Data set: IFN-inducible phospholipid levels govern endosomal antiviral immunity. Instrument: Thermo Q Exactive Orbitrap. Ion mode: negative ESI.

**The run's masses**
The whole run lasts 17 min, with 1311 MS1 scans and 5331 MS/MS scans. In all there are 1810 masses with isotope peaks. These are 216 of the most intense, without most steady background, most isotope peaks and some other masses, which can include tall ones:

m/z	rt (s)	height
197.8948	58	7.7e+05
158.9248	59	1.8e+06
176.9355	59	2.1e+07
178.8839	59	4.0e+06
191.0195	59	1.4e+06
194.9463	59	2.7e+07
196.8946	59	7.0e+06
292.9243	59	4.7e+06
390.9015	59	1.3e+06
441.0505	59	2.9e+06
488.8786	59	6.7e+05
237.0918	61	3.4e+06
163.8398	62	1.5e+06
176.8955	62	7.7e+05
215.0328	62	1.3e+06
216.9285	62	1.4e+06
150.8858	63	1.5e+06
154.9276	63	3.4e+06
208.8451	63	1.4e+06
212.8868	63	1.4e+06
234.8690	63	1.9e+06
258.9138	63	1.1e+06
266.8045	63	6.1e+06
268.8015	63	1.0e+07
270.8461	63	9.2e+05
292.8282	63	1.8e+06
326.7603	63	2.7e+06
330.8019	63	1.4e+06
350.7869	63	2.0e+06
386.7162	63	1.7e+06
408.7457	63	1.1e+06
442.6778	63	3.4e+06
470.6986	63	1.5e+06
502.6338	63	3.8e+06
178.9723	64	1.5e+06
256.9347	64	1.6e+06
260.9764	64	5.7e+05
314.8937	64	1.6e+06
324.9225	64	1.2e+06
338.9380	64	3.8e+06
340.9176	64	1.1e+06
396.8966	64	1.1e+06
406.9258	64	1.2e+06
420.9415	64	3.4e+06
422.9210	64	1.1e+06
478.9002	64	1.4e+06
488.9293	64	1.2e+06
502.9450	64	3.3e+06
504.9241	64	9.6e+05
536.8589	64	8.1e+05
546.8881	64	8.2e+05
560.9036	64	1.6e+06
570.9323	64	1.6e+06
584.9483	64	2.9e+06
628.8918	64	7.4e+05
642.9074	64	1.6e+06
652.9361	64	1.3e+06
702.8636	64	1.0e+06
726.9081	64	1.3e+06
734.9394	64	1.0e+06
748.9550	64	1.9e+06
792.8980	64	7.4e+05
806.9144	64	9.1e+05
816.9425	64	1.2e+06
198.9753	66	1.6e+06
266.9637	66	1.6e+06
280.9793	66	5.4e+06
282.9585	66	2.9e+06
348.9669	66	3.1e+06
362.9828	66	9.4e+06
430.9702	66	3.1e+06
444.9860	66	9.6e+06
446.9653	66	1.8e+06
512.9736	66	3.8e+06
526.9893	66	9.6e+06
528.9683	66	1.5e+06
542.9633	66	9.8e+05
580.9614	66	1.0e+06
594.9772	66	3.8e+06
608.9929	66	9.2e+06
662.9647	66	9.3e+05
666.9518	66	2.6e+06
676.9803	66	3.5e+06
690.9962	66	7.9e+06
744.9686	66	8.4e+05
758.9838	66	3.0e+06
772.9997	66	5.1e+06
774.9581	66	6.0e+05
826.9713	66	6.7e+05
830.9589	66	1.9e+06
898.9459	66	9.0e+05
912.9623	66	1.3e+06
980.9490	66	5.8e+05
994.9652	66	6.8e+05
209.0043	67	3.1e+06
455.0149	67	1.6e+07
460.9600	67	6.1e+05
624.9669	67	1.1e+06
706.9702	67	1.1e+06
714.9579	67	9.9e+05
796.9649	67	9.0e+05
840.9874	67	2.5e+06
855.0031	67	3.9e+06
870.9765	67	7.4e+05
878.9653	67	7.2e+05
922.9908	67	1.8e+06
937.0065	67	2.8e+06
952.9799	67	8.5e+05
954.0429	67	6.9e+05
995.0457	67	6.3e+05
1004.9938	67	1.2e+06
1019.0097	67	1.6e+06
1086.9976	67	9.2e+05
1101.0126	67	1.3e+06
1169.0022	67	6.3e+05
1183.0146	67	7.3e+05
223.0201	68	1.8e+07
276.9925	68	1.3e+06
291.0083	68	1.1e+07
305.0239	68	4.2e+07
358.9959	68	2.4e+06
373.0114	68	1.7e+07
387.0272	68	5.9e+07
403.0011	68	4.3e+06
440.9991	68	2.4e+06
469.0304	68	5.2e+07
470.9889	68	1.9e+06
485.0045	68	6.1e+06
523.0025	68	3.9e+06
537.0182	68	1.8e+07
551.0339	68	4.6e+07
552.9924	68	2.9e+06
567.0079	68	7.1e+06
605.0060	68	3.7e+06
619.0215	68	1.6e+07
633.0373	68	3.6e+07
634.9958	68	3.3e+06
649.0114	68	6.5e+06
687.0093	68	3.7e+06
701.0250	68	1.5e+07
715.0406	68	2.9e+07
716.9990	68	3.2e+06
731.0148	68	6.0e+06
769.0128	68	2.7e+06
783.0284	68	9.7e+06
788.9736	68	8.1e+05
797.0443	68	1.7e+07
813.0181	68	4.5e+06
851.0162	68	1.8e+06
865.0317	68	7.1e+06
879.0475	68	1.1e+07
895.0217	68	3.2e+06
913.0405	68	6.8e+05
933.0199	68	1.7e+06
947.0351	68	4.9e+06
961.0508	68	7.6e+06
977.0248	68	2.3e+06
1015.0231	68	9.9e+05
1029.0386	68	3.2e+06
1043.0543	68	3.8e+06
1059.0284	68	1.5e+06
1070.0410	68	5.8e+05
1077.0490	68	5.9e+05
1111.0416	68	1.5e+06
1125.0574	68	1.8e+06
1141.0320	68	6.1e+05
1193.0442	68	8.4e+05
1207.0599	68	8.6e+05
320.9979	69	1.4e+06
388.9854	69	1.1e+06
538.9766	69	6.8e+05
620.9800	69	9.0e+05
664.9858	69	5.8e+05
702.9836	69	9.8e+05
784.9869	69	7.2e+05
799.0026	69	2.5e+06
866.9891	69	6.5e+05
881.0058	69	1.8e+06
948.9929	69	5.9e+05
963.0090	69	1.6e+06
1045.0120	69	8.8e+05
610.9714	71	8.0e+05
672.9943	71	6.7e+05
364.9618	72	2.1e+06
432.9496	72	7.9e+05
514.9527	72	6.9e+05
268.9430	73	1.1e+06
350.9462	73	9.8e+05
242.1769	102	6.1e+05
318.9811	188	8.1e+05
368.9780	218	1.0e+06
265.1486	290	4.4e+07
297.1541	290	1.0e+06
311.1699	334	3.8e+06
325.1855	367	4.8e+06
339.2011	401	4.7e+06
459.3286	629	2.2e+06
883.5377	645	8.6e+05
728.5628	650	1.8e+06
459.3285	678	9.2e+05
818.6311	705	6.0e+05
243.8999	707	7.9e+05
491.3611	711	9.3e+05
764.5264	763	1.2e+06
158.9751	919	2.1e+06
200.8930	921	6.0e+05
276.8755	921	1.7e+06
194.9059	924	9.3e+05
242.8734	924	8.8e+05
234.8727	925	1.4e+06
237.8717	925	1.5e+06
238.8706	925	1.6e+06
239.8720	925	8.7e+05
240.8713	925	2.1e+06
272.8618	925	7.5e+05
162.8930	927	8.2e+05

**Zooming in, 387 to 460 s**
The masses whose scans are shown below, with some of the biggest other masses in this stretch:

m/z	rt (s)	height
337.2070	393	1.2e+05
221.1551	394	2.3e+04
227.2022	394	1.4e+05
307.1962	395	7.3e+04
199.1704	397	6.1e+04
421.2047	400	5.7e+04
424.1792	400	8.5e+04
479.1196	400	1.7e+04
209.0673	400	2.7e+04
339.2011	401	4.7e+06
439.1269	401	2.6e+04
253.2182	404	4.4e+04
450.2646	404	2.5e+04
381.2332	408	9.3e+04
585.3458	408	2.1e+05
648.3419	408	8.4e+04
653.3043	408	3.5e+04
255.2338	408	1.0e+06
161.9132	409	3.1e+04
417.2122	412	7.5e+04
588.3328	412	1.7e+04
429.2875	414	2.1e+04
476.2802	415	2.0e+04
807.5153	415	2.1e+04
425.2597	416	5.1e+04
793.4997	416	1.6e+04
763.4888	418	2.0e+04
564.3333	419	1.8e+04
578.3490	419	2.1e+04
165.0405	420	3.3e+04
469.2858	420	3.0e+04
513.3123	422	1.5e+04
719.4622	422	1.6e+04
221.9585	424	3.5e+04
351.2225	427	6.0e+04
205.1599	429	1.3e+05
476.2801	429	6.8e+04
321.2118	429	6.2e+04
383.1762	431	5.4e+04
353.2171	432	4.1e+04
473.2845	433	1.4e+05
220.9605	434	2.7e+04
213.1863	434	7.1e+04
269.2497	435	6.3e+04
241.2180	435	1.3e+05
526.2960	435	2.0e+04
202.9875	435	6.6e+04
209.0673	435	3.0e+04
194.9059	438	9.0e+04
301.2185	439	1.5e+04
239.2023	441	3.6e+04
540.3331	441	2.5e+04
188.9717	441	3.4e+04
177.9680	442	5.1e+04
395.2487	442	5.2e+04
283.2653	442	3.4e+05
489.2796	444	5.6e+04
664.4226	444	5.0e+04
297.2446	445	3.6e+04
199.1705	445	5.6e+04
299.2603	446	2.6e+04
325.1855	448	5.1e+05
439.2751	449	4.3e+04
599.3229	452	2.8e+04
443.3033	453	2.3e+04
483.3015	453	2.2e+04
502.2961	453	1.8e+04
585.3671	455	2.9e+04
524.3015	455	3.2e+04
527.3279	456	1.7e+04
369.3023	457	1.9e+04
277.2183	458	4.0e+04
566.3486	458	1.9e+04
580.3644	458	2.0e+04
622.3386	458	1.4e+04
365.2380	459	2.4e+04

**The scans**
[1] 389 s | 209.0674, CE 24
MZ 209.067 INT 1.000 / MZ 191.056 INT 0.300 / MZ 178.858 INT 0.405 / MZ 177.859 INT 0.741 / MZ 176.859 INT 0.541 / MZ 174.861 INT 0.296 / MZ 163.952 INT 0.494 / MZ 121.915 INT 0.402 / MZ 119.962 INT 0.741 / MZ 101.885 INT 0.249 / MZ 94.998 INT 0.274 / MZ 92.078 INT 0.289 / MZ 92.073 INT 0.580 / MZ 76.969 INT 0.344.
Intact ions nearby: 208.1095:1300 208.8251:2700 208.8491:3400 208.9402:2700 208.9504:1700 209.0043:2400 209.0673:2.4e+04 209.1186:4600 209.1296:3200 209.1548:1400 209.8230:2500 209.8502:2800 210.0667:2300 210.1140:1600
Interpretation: Reads as inorganic or metal-containing ion. A better scan would help confirm this. The spectrum may be mixed.

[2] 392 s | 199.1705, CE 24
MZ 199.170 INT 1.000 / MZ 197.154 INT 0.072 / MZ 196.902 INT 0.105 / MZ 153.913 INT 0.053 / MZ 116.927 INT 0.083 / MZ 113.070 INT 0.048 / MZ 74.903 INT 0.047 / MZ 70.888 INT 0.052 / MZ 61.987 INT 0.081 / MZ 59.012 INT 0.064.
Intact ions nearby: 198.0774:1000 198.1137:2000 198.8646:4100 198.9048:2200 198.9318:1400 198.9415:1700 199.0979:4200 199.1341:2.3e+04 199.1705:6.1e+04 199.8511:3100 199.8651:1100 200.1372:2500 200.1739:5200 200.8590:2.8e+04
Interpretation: Ion formula probably C12H23O2-.

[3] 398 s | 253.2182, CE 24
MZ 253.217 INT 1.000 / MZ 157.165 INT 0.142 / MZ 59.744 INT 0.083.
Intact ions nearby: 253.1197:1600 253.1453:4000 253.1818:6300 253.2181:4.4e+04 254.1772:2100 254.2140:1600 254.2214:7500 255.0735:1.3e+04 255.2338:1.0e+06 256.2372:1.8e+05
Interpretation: Ion formula probably C16H29O2-. A better scan would help confirm this.

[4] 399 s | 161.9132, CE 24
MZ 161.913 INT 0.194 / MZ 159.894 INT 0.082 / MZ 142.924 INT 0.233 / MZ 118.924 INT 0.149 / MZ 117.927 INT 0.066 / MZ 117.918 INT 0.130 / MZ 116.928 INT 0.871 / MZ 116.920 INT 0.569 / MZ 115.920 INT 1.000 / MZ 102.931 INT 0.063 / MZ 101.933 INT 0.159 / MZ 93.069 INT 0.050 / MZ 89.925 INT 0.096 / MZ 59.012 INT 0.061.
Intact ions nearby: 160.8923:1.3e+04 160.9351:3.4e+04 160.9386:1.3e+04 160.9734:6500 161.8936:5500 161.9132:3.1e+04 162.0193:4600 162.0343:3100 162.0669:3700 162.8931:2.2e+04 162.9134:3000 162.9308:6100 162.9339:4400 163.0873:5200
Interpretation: Reads as inorganic or metal-containing ion.

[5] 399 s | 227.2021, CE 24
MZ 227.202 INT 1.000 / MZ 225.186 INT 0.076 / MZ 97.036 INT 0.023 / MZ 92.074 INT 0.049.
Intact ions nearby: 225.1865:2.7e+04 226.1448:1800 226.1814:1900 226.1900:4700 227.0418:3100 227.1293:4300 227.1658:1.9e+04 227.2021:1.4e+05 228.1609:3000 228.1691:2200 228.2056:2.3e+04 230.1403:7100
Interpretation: Composition C14H27O2-; not identified further. A better scan would help confirm this.

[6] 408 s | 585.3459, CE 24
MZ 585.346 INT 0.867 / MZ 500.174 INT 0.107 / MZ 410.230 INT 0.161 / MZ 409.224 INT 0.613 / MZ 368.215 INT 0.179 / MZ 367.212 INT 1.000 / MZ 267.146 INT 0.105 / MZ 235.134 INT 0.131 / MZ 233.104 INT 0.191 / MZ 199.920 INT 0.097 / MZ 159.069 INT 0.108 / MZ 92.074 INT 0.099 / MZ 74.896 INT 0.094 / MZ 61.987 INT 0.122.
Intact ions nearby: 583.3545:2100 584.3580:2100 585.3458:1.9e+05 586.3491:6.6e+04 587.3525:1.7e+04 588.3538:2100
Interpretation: Fragments: 409.224 C22H33O7-, 367.212 C20H31O6-, 235.134 C14H19O3-, 233.104 C10H17O6-. Composition C34H49O8-; not identified further.

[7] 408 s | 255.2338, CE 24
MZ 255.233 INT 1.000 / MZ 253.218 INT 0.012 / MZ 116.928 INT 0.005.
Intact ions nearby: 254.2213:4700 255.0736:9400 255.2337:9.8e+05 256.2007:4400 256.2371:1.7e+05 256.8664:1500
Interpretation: Ion C16H31O2-, likely [M-H]- of C16H32O2; structure open.

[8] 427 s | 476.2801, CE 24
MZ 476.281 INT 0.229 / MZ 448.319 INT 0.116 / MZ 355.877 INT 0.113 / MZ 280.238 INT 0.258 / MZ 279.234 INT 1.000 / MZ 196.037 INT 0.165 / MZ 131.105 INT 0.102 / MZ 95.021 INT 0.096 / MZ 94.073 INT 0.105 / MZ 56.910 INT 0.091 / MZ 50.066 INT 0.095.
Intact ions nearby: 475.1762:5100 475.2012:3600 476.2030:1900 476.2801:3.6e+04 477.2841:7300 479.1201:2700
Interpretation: [M-H]- of LPE 18:2, C23H44NO7P (rule-based lipid annotation). Double-bond position and branching are not determined.

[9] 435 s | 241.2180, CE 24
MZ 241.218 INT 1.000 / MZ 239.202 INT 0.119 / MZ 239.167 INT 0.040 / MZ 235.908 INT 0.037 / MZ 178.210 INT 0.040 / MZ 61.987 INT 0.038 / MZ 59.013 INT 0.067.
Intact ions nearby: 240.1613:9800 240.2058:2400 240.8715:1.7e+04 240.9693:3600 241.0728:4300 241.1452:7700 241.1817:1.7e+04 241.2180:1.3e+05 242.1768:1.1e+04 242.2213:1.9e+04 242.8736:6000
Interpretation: Ion formula probably C15H29O2-.

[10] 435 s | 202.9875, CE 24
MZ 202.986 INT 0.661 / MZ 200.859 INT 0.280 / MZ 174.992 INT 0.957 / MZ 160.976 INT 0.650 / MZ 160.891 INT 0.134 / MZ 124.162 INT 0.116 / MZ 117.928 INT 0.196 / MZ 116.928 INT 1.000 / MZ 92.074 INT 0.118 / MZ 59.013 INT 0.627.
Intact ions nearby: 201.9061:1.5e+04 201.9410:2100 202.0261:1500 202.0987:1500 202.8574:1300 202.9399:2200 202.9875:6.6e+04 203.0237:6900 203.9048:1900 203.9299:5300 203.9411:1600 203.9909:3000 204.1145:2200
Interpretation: Precursor loses CO to 174.992, C2H2O to 160.976. No confident formula. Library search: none.

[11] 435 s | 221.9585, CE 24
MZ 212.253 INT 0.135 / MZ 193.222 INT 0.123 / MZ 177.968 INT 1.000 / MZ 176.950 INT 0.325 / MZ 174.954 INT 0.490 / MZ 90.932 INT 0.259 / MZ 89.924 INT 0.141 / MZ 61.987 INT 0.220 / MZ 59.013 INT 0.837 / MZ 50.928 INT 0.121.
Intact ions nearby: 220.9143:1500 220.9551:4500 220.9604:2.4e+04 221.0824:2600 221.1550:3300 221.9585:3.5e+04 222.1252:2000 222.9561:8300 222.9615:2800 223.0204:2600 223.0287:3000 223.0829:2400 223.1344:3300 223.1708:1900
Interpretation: Reads as inorganic or metal-containing ion.

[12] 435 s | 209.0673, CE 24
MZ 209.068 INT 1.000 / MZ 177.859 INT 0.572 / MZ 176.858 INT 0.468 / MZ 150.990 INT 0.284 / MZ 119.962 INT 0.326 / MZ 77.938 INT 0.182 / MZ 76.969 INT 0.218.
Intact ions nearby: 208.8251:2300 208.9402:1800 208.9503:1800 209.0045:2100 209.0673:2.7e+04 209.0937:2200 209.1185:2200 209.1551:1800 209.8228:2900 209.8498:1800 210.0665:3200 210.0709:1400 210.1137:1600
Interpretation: Reads as inorganic or metal-containing ion.

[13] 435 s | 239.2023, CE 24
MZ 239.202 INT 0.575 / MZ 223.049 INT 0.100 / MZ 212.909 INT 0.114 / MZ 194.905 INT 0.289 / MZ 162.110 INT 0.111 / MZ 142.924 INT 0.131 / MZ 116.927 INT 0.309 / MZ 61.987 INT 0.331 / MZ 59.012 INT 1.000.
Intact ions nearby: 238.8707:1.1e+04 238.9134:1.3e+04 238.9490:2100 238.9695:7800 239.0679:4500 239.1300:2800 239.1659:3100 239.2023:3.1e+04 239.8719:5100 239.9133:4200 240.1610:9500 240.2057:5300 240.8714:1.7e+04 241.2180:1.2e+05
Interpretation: Composition C15H27O2-; not identified further. Possibly formed in the source. The spectrum may be mixed.

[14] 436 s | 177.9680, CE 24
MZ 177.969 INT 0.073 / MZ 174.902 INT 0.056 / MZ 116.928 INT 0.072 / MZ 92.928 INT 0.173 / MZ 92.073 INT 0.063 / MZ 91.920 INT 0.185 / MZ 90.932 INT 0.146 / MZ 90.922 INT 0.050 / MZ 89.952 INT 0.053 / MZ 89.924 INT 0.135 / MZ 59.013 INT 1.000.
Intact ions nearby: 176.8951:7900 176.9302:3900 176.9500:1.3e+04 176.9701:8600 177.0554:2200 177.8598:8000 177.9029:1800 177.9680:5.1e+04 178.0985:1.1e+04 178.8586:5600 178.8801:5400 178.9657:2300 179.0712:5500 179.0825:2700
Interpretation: Reads as inorganic or metal-containing ion.

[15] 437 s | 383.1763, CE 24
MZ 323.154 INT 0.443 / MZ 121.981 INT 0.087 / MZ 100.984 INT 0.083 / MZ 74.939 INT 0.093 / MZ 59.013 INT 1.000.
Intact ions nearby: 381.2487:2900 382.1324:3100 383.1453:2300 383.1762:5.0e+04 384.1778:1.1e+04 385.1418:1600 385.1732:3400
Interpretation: Precursor loses C2H4O2 to 323.154. Ion formula probably C16H31O8S-.

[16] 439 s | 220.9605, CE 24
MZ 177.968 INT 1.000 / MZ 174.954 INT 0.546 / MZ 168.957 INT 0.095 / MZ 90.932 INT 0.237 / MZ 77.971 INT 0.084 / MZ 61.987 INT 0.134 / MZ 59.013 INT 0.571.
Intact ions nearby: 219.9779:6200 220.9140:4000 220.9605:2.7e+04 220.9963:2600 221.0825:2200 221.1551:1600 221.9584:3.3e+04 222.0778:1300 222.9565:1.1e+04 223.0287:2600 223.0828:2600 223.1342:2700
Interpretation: Reads as inorganic or metal-containing ion.

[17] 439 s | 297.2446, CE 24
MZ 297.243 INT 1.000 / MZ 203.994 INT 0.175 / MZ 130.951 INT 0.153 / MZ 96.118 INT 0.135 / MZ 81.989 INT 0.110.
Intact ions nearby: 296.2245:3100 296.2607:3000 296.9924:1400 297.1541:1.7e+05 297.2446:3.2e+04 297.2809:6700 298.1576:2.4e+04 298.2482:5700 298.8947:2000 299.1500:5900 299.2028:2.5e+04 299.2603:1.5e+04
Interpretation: Ion formula probably C18H33O3-. The spectrum may be mixed.

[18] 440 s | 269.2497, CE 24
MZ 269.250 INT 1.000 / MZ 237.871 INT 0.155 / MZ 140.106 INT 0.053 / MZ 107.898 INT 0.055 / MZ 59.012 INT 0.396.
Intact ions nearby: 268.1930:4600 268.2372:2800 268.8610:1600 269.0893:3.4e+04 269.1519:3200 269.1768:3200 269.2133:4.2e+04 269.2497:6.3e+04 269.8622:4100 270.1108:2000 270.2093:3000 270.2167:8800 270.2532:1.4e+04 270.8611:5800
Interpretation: Ion formula probably C17H33O2-. The spectrum may be mixed.

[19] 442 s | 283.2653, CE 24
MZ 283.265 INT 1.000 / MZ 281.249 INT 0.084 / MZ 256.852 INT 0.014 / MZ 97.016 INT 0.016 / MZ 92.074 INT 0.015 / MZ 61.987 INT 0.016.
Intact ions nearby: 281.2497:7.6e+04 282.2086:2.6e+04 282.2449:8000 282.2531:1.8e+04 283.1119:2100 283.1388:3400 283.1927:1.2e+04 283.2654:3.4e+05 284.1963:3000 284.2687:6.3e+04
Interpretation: Composition C18H35O2-; not identified further.

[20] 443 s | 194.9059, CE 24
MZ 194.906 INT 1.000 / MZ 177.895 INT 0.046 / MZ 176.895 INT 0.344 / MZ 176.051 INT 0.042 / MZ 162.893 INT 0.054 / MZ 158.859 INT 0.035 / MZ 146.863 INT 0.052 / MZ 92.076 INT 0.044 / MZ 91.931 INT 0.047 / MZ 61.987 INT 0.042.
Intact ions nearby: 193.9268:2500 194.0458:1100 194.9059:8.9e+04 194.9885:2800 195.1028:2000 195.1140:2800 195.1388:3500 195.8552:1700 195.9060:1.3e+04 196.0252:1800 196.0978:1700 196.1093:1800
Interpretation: Reads as inorganic or metal-containing ion.

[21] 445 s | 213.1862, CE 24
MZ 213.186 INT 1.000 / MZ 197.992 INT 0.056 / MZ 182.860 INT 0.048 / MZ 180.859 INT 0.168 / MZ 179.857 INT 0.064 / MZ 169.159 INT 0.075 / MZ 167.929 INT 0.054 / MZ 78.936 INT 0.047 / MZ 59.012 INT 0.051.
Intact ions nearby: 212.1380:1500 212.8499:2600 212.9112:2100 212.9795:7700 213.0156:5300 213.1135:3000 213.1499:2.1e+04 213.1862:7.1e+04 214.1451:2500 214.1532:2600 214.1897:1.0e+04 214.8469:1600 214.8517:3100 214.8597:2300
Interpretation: Ion formula probably C13H25O2-. A better scan would help confirm this.

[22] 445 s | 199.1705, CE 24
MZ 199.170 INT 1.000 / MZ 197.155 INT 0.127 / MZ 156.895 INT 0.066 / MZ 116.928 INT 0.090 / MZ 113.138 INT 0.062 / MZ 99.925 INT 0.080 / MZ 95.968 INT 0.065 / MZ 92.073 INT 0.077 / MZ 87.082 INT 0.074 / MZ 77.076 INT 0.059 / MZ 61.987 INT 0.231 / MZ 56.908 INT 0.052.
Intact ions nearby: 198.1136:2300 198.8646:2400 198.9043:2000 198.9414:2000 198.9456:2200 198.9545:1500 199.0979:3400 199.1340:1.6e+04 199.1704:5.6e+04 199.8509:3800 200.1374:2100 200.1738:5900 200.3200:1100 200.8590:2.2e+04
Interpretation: Ion formula probably C12H23O2-. A better scan would help confirm this.

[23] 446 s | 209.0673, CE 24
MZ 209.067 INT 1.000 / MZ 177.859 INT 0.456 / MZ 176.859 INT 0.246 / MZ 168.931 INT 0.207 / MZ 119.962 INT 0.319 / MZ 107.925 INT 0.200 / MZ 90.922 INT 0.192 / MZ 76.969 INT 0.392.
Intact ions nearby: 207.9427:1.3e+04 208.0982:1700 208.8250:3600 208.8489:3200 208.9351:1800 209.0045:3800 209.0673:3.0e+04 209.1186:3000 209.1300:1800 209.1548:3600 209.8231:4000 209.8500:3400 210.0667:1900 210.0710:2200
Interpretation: Reads as inorganic or metal-containing ion.

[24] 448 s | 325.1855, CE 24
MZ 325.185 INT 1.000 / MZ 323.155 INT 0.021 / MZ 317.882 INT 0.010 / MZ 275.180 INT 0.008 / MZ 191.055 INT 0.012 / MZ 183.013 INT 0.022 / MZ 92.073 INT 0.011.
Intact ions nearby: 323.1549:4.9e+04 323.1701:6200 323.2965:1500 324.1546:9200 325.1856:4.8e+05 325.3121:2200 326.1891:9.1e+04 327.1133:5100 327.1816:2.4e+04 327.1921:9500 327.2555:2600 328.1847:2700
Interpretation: Ion C18H29O3S-, likely [M-H]- of C18H30O3S; structure open.

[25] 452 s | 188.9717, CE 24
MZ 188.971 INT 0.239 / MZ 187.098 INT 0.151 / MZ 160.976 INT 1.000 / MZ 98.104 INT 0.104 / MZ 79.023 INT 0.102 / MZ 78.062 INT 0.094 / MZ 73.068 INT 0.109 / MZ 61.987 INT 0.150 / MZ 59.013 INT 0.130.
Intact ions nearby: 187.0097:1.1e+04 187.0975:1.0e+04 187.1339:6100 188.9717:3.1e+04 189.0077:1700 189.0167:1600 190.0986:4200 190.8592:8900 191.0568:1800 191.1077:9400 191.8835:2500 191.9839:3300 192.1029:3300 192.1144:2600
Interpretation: Precursor loses CO to 160.976. Ion formula probably C5H2ClN2O4-.

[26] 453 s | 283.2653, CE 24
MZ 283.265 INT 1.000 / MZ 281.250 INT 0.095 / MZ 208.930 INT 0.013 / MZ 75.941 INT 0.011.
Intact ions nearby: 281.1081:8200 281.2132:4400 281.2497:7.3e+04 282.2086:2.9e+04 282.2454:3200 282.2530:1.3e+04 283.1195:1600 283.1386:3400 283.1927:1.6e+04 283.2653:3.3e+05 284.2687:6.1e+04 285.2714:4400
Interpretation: Composition C18H35O2-; not identified further. Possibly formed in the source.

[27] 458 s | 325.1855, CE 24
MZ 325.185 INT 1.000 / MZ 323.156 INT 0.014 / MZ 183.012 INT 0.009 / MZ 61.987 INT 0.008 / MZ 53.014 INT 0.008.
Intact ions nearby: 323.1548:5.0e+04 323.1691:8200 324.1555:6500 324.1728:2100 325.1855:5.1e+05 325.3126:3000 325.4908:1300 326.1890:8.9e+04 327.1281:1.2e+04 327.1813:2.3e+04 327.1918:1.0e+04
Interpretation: Ion formula probably C18H29O3S-. A better scan would help confirm this.

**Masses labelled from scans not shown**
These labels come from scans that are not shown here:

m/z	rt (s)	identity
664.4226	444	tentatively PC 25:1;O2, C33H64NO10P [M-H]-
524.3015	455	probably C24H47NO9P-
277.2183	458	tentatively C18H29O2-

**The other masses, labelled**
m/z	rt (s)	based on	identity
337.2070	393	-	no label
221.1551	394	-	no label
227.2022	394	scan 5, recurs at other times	probably C14H27O2- (perhaps background, or a peak's tail)
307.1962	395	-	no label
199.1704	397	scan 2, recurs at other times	tentatively C12H23O2- (perhaps background, or a peak's tail)
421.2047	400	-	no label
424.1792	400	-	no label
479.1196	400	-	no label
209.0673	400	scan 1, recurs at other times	probably an inorganic or metal-containing ion (perhaps background, or a peak's tail)
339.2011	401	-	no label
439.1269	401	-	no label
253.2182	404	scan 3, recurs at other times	tentatively C16H29O2- (perhaps background, or a peak's tail)
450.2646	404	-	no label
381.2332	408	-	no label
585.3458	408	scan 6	C34H49O8-
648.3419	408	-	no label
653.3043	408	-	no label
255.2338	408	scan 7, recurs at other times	probably C16H32O2 [M-H]- (perhaps background, or a peak's tail)
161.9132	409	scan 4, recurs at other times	probably an inorganic or metal-containing ion (perhaps background, or a peak's tail)
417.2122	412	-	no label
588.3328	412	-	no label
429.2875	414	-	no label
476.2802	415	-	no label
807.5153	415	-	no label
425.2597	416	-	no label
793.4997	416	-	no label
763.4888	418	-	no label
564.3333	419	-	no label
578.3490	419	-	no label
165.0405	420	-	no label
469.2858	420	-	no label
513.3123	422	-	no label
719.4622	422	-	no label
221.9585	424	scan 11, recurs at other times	probably an inorganic or metal-containing ion (perhaps background, or a peak's tail)
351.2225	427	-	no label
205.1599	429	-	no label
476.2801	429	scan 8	LPE 18:2, C23H44NO7P [M-H]-
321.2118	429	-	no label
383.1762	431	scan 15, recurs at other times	tentatively C16H31O8S- (perhaps background, or a peak's tail)
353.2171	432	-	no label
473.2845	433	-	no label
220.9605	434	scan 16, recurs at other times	probably an inorganic or metal-containing ion (perhaps background, or a peak's tail)
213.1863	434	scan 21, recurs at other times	tentatively C13H25O2- (perhaps background, or a peak's tail)
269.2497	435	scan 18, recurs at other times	tentatively C17H33O2- (the spectrum may be mixed) (perhaps background, or a peak's tail)
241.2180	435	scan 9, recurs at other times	tentatively C15H29O2- (perhaps background, or a peak's tail)
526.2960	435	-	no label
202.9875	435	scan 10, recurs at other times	no label (perhaps background, or a peak's tail)
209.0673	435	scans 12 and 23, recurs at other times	probably an inorganic or metal-containing ion (perhaps background, or a peak's tail)
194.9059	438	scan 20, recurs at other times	probably an inorganic or metal-containing ion (perhaps background, or a peak's tail)
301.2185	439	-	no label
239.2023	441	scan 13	probably C15H27O2- (the spectrum may be mixed)
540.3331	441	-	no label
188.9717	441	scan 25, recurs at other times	tentatively C5H2ClN2O4- (perhaps background, or a peak's tail)
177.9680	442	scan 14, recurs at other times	probably an inorganic or metal-containing ion (perhaps background, or a peak's tail)
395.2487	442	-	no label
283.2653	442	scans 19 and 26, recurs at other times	probably C18H35O2- (perhaps background, or a peak's tail)
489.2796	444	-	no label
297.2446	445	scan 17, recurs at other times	tentatively C18H33O3- (the spectrum may be mixed) (perhaps background, or a peak's tail)
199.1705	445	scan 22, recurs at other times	tentatively C12H23O2- (perhaps background, or a peak's tail)
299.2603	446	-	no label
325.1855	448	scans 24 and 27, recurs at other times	probably C18H30O3S [M-H]- (perhaps background, or a peak's tail)
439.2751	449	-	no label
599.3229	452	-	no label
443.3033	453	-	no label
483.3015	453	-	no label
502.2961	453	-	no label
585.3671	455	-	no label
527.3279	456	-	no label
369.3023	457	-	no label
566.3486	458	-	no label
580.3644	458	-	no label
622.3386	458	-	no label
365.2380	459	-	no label